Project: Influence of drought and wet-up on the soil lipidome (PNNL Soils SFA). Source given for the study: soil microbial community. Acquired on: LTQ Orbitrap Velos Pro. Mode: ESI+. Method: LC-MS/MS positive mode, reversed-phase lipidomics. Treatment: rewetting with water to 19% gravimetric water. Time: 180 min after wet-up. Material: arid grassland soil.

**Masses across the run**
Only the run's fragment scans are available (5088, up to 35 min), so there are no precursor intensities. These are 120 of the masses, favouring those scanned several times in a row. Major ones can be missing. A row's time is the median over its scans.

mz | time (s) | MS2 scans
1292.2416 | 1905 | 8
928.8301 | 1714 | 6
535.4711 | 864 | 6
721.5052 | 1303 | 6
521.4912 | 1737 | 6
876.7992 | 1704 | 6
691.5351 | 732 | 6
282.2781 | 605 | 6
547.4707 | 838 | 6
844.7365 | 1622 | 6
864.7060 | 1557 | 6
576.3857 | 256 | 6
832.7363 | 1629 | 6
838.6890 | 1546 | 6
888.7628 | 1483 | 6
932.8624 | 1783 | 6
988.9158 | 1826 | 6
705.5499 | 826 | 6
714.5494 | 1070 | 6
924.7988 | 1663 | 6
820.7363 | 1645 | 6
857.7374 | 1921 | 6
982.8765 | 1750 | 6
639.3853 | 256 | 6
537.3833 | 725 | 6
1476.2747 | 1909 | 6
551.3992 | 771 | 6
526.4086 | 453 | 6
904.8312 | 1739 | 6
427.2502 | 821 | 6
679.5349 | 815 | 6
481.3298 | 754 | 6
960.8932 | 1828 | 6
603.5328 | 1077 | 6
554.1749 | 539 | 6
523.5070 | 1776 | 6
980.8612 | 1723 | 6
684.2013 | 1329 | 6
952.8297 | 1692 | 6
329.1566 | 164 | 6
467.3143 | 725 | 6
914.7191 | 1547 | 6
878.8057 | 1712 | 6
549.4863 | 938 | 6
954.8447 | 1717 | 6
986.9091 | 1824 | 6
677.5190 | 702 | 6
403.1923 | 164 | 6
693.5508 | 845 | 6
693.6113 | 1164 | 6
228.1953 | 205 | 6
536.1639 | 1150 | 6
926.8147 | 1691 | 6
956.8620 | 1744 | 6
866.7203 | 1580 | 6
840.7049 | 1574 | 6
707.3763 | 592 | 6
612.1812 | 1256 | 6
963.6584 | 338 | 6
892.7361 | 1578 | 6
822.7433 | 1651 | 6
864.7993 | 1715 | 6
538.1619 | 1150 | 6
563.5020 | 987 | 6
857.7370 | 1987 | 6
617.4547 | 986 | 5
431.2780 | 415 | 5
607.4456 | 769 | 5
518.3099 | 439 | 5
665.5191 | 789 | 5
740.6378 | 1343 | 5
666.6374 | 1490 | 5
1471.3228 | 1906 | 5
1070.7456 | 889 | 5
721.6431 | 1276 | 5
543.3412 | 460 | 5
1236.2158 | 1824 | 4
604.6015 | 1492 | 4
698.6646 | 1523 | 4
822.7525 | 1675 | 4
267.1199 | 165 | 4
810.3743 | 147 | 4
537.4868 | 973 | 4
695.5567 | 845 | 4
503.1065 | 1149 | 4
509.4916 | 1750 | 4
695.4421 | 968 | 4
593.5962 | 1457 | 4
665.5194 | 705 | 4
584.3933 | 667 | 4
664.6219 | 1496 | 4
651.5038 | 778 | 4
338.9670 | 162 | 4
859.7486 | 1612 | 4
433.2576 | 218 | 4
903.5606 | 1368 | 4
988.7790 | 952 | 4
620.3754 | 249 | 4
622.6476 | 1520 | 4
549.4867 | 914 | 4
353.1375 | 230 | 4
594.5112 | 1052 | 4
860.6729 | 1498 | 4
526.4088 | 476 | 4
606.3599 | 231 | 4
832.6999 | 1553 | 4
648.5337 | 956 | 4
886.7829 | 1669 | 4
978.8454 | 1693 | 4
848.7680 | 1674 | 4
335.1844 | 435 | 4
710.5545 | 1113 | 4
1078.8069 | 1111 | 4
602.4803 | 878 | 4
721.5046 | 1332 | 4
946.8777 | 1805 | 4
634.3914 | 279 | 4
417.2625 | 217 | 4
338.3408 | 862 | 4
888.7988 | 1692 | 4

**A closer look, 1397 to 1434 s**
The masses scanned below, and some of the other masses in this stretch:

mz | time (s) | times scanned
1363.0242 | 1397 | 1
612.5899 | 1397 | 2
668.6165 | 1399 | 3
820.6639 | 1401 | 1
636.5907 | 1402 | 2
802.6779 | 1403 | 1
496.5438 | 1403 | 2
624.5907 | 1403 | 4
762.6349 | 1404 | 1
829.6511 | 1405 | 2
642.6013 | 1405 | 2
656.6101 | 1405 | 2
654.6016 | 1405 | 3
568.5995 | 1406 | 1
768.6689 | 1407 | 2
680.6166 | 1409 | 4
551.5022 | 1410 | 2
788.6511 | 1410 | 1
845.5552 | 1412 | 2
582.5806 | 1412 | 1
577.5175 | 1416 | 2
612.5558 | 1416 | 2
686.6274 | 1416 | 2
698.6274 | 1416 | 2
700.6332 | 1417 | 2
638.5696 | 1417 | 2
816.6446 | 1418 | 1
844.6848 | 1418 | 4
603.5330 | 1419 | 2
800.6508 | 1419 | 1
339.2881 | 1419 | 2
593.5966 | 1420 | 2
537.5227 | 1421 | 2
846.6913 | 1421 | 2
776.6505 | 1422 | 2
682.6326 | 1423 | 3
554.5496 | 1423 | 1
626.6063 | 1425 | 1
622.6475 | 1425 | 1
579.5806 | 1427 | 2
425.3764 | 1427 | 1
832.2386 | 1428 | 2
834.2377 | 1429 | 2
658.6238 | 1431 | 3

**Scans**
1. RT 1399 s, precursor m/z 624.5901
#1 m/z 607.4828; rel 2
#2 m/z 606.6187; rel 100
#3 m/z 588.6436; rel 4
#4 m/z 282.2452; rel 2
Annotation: The ion is C39H78NO4+. A better scan would help confirm this. Some main peaks are unassigned, so the spectrum may be mixed.

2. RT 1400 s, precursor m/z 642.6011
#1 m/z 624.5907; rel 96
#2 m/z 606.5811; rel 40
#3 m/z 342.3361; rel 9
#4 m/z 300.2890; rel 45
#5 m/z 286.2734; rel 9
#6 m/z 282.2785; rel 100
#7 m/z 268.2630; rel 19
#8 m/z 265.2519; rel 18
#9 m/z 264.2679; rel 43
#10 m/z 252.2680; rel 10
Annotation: [M+H]+ of Cer 39:0;O4, C39H79NO5. Estimated probability 0.92.
Annotated peaks:
252.2680 C17H34N+
264.2679 C18H34N+
265.2519 C18H33O+
268.2630 C17H34NO+
282.2785 C18H36NO+
286.2734 C17H36NO2+
300.2890 C18H38NO2+
342.3361 C21H44NO2+
606.5811 C39H76NO3+
624.5907 C39H78NO4+

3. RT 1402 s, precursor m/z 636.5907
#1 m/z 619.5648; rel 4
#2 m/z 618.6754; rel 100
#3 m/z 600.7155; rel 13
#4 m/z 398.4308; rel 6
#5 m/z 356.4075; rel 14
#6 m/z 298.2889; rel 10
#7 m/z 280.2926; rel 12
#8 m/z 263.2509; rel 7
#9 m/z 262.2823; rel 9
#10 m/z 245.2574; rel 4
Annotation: The ion is C40H78NO4+. A better scan would help confirm this. Some main peaks are unassigned, so the spectrum may be mixed.

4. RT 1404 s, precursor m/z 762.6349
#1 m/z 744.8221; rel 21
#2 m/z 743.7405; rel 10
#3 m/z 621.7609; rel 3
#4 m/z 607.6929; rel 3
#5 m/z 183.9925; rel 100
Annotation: Best ion formula, uncertain: C43H89NO7P+. A better scan would help confirm this.

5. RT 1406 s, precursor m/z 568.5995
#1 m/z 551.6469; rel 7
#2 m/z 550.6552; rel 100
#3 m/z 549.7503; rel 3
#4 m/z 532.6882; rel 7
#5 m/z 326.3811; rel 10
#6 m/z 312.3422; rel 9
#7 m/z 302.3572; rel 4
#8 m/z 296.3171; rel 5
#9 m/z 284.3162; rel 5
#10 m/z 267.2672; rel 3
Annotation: Likely inorganic or metal-containing ion. A better scan would help confirm this. Estimated probability 0.71.

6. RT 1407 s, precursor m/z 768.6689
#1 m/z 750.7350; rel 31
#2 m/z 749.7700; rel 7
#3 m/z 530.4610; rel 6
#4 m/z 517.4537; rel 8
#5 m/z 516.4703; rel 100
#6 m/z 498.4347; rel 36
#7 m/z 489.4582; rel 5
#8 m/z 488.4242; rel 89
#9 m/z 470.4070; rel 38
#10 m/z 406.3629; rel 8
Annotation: The ion is C46H90NO7+. A better scan would help confirm this.

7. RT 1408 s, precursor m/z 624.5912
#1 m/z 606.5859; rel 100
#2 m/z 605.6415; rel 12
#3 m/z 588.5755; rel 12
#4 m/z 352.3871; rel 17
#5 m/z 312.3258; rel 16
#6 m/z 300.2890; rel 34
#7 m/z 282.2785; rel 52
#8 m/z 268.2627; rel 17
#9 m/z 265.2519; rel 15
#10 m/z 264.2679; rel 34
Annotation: Comes out with scan 2, and the two masses fit one molecule, C39H79NO5, as [M+H]+ there and [M+H-H2O]+ here. The ion is then C39H78NO4+.
Annotated peaks:
264.2679 C18H34N+
265.2519 C18H33O+
268.2627 C17H34NO+
282.2785 C18H36NO+
300.2890 C18H38NO2+
312.3258 C20H42NO+

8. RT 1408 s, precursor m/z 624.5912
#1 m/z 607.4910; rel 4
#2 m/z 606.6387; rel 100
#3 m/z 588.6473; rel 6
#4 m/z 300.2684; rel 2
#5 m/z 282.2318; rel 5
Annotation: Comes out with scan 2, and together they fit one molecule, C39H79NO5, as [M+H]+ there and [M+H-H2O]+ here. The ion is then C39H78NO4+.

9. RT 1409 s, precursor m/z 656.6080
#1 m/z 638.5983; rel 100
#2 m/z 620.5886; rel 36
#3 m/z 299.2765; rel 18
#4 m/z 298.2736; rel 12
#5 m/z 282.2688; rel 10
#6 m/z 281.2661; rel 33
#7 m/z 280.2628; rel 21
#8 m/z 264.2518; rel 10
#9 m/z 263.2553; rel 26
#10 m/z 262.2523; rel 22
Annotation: Best ion formula, uncertain: C40H80NO5+. The selected precursor is its M+2 isotope peak.

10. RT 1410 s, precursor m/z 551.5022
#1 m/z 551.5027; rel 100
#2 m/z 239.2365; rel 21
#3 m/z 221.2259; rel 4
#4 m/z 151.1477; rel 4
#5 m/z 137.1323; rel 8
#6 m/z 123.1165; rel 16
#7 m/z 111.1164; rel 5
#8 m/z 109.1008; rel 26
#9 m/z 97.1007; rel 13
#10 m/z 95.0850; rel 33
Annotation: The ion is C35H67O4+. Estimated probability 1.00.
Annotated peaks:
95.0850 C7H11+
97.1007 C7H13+
109.1008 C8H13+
111.1164 C8H15+
123.1165 C9H15+
137.1323 C10H17+
151.1477 C11H19+
221.2259 C16H29+
239.2365 C16H31O+
551.5027 precursor

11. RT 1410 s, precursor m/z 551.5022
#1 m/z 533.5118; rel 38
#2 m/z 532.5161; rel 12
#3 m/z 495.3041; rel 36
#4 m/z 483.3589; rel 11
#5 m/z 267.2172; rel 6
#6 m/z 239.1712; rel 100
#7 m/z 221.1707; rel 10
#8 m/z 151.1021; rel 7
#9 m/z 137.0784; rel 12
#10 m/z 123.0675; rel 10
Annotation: The ion is C35H67O4+. A better scan would help confirm this.

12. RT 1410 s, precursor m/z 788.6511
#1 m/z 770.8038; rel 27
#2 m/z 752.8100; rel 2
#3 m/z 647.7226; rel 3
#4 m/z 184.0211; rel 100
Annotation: Best ion formula, uncertain: C45H91NO7P+. A better scan would help confirm this. Some main peaks are unassigned, so the spectrum may be mixed.

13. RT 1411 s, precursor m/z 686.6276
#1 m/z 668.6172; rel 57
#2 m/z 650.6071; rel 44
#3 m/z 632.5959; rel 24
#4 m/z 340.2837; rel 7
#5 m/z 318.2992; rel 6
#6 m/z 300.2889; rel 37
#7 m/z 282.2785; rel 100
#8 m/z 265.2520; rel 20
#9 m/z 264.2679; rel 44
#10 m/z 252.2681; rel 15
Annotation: Tentatively the lipid Cer 41:0;O5 (C41H83NO6, [M+H]+). Estimated probability 0.78.
Annotated peaks:
252.2681 C17H34N+
264.2679 C18H34N+
265.2520 C18H33O+
282.2785 C18H36NO+
300.2889 C18H38NO2+
318.2992 C18H40NO3+
340.2837 C20H38NO3+
632.5959 C41H78NO3+
650.6071 C41H80NO4+
668.6172 C41H82NO5+

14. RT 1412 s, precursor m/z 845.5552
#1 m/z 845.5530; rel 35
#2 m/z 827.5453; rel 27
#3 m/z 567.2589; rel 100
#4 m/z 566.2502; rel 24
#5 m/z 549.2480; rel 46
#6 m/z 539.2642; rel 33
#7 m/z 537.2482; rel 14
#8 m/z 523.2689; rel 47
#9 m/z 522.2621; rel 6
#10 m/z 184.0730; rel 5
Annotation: C53H73N4O5+; most likely C53H72N4O5 as [M+H]+. No structure assigned. Estimated probability 0.73.
Annotated peaks:
522.2621 C34H36NO4+
523.2689 C32H35N4O3+
537.2482 C32H33N4O4+
539.2642 C32H35N4O4+
549.2480 C33H33N4O4+
566.2502 C33H34N4O5+•
567.2589 C33H35N4O5+
827.5453 C53H71N4O4+
845.5530 precursor

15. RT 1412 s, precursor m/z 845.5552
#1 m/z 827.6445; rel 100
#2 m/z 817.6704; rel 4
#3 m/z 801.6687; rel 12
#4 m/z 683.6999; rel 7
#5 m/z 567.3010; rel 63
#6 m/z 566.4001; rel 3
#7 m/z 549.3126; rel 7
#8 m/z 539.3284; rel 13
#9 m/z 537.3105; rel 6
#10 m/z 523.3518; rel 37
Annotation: Best ion formula, uncertain: C53H73N4O5+. A better scan would help confirm this.

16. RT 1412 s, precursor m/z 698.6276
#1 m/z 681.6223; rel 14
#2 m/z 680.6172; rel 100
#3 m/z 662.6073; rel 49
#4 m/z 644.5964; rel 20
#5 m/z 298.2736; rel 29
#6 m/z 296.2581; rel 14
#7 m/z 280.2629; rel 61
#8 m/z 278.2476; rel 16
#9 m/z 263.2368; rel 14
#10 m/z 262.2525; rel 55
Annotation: C42H84NO6+; most likely C42H83NO6 as [M+H]+. No structure assigned. Estimated probability 0.99. Class: Sphingolipids.
Annotated peaks:
262.2525 C18H32N+
263.2368 C18H31O+
278.2476 C18H32NO+
280.2629 C18H34NO+
296.2581 C18H34NO2+
298.2736 C18H36NO2+
644.5964 C42H78NO3+
662.6073 C42H80NO4+
680.6172 C42H82NO5+

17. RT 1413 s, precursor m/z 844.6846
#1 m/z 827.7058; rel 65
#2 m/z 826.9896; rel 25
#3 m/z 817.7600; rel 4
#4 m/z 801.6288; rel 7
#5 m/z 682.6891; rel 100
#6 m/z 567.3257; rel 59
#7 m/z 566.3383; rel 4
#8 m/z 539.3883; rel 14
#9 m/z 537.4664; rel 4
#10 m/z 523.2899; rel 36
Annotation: The ion is C48H94NO10+. A better scan would help confirm this. Some main peaks are unassigned, so the spectrum may be mixed.

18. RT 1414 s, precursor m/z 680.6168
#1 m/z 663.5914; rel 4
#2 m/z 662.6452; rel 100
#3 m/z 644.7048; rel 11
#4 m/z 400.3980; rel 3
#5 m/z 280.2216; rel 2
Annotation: The ion is C42H82NO5+. A better scan would help confirm this. Some main peaks are unassigned, so the spectrum may be mixed.

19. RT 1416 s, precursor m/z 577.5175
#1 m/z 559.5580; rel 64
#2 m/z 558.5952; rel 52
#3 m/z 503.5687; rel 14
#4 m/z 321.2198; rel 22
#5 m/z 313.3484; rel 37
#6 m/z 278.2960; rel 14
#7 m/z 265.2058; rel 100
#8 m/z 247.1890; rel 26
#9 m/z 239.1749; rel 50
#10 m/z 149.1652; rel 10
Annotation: Best ion formula, uncertain: C37H69O4+. A better scan would help confirm this.

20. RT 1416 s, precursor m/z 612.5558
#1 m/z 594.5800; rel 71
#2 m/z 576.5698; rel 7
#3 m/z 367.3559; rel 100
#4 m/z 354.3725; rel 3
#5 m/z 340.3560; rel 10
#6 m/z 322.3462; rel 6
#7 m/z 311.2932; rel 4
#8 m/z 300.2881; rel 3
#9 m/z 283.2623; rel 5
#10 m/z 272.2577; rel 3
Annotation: Likely inorganic or metal-containing ion. A better scan would help confirm this. Estimated probability 0.78.

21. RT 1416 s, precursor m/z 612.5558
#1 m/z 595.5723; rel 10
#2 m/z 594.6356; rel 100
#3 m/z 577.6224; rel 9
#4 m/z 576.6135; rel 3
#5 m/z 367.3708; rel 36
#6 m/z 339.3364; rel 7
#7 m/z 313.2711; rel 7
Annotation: Likely inorganic or metal-containing ion. A better scan would help confirm this. Estimated probability 0.78.

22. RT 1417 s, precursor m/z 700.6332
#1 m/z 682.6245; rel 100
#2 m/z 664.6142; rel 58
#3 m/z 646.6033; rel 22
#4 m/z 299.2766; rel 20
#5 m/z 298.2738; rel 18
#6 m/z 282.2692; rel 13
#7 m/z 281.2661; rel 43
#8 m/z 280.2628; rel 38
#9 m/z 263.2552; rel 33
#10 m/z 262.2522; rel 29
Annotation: Best ion formula, uncertain: C42H84NO6+. The selected precursor is its M+2 isotope peak.

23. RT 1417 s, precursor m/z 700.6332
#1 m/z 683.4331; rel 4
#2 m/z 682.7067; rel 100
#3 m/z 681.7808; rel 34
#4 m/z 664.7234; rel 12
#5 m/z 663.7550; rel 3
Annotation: The ion is C42H84NO6+. The selected precursor is its M+2 isotope peak.

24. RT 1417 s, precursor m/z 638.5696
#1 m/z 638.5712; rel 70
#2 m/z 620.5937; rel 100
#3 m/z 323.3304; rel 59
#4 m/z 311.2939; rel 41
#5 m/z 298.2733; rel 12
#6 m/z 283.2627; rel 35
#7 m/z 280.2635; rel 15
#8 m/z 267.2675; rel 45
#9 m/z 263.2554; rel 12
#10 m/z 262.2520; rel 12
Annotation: Best ion formula, uncertain: C39H76NO5+. Estimated probability 0.80.
Annotated peaks:
262.2520 C18H32N+
267.2675 C18H35O+
280.2635 C18H34NO+
283.2627 C18H35O2+
298.2733 C18H36NO2+
311.2939 C20H39O2+
323.3304 C22H43O+
638.5712 precursor

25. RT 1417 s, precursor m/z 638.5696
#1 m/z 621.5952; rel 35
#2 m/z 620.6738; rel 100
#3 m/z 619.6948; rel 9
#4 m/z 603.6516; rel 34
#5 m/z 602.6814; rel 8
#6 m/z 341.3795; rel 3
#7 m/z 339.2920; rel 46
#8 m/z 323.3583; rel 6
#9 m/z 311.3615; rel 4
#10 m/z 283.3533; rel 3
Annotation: Best ion formula, uncertain: C39H76NO5+. Some main peaks are unassigned, so the spectrum may be mixed.

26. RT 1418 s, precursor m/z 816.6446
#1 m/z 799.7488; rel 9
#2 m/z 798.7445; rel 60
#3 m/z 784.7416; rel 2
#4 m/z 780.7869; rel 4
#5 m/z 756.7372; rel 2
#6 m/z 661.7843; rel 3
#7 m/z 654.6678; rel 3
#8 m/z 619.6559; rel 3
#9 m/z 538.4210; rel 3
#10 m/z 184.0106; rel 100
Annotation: Best ion formula, uncertain: C46H91NO8P+. A better scan would help confirm this.

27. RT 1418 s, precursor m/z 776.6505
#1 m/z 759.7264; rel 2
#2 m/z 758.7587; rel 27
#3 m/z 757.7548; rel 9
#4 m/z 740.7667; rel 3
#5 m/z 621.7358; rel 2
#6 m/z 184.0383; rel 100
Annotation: Best ion formula, uncertain: C44H91NO7P+.

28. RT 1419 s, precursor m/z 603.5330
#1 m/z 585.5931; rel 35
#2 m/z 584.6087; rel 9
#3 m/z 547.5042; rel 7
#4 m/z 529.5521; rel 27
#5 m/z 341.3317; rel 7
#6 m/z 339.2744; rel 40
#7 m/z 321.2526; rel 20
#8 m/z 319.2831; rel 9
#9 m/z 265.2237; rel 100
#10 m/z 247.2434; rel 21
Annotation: The ion is C39H71O4+. A better scan would help confirm this. Some main peaks are unassigned, so the spectrum may be mixed.

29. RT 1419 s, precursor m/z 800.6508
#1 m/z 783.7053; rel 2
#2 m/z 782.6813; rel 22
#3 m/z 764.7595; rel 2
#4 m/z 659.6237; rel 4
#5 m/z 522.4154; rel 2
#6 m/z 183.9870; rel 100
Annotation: Best ion formula, uncertain: C46H91NO7P+.

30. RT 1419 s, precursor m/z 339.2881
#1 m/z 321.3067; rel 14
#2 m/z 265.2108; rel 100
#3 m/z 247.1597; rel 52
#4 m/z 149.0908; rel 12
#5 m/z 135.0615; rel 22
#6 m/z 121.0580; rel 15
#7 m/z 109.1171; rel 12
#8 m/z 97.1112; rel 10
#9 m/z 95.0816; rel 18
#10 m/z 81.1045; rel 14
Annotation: The ion is C21H39O3+. A better scan would help confirm this. Some main peaks are unassigned, so the spectrum may be mixed.

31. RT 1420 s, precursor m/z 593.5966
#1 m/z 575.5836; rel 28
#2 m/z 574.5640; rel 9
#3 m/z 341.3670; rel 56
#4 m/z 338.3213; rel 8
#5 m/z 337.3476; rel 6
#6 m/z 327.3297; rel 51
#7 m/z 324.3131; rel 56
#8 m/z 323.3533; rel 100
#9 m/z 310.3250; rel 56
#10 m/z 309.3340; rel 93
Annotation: Best ion formula, uncertain: C38H77N2O2+.

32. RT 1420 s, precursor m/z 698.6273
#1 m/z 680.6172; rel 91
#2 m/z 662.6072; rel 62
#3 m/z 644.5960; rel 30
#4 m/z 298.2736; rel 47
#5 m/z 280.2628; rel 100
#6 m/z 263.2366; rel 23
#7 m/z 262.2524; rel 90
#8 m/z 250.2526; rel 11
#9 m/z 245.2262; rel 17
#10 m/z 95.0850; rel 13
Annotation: C42H84NO6+; most likely C42H83NO6 as [M+H]+. No structure assigned. Estimated probability 0.99.
Annotated peaks:
95.0850 C7H11+
245.2262 C18H29+
250.2526 C17H32N+
262.2524 C18H32N+
263.2366 C18H31O+
280.2628 C18H34NO+
298.2736 C18H36NO2+
644.5960 C42H78NO3+
662.6072 C42H80NO4+
680.6172 C42H82NO5+

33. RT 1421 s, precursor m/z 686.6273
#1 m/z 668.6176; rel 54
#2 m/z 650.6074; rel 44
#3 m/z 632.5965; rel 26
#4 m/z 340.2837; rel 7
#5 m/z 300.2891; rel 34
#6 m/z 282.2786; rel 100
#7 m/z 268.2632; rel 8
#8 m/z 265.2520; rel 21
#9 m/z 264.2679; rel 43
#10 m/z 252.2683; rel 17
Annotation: Tentatively the lipid Cer 41:0;O5 (C41H83NO6, [M+H]+). Estimated probability 0.78.
Annotated peaks:
252.2683 C17H34N+
264.2679 C18H34N+
265.2520 C18H33O+
268.2632 C17H34NO+
282.2786 C18H36NO+
300.2891 C18H38NO2+
340.2837 C20H38NO3+
632.5965 C41H78NO3+
650.6074 C41H80NO4+
668.6176 C41H82NO5+

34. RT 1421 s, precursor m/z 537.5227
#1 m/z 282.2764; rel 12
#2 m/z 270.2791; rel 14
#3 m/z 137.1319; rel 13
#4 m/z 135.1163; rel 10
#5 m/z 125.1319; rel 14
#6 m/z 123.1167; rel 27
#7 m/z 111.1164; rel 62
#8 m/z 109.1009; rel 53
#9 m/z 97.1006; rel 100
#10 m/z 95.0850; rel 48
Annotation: C35H69O3+; most likely C35H68O3 as [M+H]+. No structure assigned. Estimated probability 0.81.
Annotated peaks:
95.0850 C7H11+
97.1006 C7H13+
109.1009 C8H13+
111.1164 C8H15+
123.1167 C9H15+
125.1319 C9H17+
135.1163 C10H15+
137.1319 C10H17+

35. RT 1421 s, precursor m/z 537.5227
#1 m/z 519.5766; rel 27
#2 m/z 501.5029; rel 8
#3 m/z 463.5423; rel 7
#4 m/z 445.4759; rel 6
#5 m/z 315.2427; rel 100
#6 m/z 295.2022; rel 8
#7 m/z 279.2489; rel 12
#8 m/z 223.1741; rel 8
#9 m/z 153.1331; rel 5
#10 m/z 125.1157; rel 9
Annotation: Best ion formula, uncertain: C35H69O3+. A better scan would help confirm this.

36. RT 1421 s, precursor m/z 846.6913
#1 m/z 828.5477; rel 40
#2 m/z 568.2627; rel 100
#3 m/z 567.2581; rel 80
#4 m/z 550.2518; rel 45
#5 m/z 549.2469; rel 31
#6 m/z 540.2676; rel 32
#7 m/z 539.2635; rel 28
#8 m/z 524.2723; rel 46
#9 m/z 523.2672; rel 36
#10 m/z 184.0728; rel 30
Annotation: Best ion formula, uncertain: C48H94NO10+. The selected precursor is its M+2 isotope peak.

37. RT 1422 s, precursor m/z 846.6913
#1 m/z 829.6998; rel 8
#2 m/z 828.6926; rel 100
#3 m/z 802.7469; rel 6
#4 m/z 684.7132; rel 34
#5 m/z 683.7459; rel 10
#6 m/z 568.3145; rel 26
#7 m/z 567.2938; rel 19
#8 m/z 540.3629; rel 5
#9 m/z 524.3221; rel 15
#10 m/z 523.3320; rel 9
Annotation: Best ion formula, uncertain: C48H97NO8P+.

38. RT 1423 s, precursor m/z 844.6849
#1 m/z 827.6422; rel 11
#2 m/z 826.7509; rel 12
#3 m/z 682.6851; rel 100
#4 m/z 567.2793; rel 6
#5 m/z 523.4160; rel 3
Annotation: Likely the lipid HexCer 42:1;O4 (C48H93NO10, [M+H]+). A better scan would help confirm this. Estimated probability 0.81.

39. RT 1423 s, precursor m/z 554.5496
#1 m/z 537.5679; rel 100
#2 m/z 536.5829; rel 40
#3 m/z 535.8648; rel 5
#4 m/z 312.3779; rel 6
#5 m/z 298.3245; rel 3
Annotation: Best ion formula, uncertain: C35H72NO3+. This ion alone may not settle the call. Some main peaks are unassigned, so the spectrum may be mixed.

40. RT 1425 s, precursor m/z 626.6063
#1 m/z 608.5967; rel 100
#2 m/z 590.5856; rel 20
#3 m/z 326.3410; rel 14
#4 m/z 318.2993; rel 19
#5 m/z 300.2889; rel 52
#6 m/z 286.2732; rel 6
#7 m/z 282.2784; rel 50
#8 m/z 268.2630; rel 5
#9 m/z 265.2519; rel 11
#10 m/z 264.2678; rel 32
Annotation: Tentatively the lipid Cer 39:0;O3 (C39H79NO4, [M+H]+). Estimated probability 0.61.
Annotated peaks:
264.2678 C18H34N+
265.2519 C18H33O+
268.2630 C17H34NO+
282.2784 C18H36NO+
286.2732 C17H36NO2+
300.2889 C18H38NO2+
318.2993 C18H40NO3+
326.3410 C21H44NO+
590.5856 C39H76NO2+
608.5967 C39H78NO3+

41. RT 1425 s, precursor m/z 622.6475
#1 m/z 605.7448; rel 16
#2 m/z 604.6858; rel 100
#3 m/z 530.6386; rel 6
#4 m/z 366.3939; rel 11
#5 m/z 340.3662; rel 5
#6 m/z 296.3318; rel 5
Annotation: Likely inorganic or metal-containing ion. A better scan would help confirm this. Estimated probability 0.78.

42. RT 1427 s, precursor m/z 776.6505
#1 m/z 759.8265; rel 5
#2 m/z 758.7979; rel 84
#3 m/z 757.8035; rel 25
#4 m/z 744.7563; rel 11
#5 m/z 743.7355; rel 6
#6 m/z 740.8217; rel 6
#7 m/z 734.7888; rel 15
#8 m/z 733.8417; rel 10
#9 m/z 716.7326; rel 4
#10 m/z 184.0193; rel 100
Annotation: Best ion formula, uncertain: C44H91NO7P+. A better scan would help confirm this. Some main peaks are unassigned, so the spectrum may be mixed.

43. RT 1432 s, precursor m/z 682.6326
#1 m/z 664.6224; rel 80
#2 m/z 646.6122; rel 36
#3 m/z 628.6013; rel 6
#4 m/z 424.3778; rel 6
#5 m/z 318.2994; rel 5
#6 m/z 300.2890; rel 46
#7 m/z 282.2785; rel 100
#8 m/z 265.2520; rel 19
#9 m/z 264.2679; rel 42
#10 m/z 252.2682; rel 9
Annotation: Tentatively the lipid Cer 42:1;O4 (C42H83NO5, [M+H]+). Estimated probability 0.55.
Annotated peaks:
252.2682 C17H34N+
264.2679 C18H34N+
265.2520 C18H33O+
282.2785 C18H36NO+
300.2890 C18H38NO2+
318.2994 C18H40NO3+
424.3778 C26H50NO3+
628.6013 C42H78NO2+
646.6122 C42H80NO3+
664.6224 C42H82NO4+

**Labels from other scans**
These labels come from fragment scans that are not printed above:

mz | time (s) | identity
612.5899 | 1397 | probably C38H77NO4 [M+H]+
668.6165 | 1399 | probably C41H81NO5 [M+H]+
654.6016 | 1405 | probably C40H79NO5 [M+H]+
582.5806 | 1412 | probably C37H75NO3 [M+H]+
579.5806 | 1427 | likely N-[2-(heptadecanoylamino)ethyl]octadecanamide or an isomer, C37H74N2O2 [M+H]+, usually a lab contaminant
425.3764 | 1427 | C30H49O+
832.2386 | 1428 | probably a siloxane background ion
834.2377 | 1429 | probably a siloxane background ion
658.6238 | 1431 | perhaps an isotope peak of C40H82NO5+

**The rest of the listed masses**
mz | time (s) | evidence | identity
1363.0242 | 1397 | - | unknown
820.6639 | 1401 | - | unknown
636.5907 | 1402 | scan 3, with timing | probably [M+H-H2O]+ of the molecule that gives 654.6016 (C40H79NO5)
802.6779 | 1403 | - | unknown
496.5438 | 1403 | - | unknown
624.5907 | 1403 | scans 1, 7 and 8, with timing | probably [M+H-H2O]+ of the molecule that gives 642.6013 (Cer 39:0;O4)
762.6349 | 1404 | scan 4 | tentatively C43H89NO7P+
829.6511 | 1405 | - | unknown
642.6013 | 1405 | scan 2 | Cer 39:0;O4, C39H79NO5 [M+H]+
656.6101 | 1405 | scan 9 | perhaps an isotope peak of C40H80NO5+
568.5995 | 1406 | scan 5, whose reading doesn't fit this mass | unknown
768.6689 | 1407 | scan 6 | probably C46H90NO7+
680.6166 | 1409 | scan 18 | probably C42H82NO5+ (the spectrum may be mixed)
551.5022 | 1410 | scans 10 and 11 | C35H67O4+
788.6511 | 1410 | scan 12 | tentatively C45H91NO7P+ (the spectrum may be mixed)
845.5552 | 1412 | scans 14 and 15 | probably C53H72N4O5 [M+H]+
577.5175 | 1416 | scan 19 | tentatively C37H69O4+
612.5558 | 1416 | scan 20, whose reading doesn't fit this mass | unknown
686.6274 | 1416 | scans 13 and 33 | tentatively Cer 41:0;O5, C41H83NO6 [M+H]+
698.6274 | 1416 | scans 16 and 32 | probably C42H83NO6 [M+H]+
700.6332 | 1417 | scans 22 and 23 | perhaps an isotope peak of C42H84NO6+
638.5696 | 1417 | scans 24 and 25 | tentatively C39H76NO5+
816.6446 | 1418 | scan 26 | tentatively C46H91NO8P+
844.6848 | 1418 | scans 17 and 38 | likely HexCer 42:1;O4, C48H93NO10 [M+H]+
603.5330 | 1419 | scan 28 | probably C39H71O4+ (the spectrum may be mixed)
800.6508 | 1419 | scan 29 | tentatively C46H91NO7P+
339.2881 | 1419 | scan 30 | probably C21H39O3+ (the spectrum may be mixed)
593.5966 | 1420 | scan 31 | tentatively C38H77N2O2+
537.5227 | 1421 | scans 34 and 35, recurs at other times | probably C35H68O3 [M+H]+ (perhaps background, or a peak's tail)
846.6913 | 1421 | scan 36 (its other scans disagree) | perhaps an isotope peak of C48H94NO10+
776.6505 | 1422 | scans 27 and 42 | tentatively C44H91NO7P+
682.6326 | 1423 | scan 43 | tentatively Cer 42:1;O4, C42H83NO5 [M+H]+
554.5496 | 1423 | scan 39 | tentatively C35H72NO3+ (the spectrum may be mixed)
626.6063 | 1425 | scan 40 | tentatively Cer 39:0;O3, C39H79NO4 [M+H]+
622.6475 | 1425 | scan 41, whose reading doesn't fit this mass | unknown

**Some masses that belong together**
- At 1405 s, 2 masses probably come from one molecule, Cer 39:0;O4 (C39H79NO5): 642.6013 [M+H]+ and 624.5907 [M+H-H2O]+.
- At 1405 s, 2 masses probably come from one molecule, C40H79NO5: 654.6016 [M+H]+ and 636.5907 [M+H-H2O]+.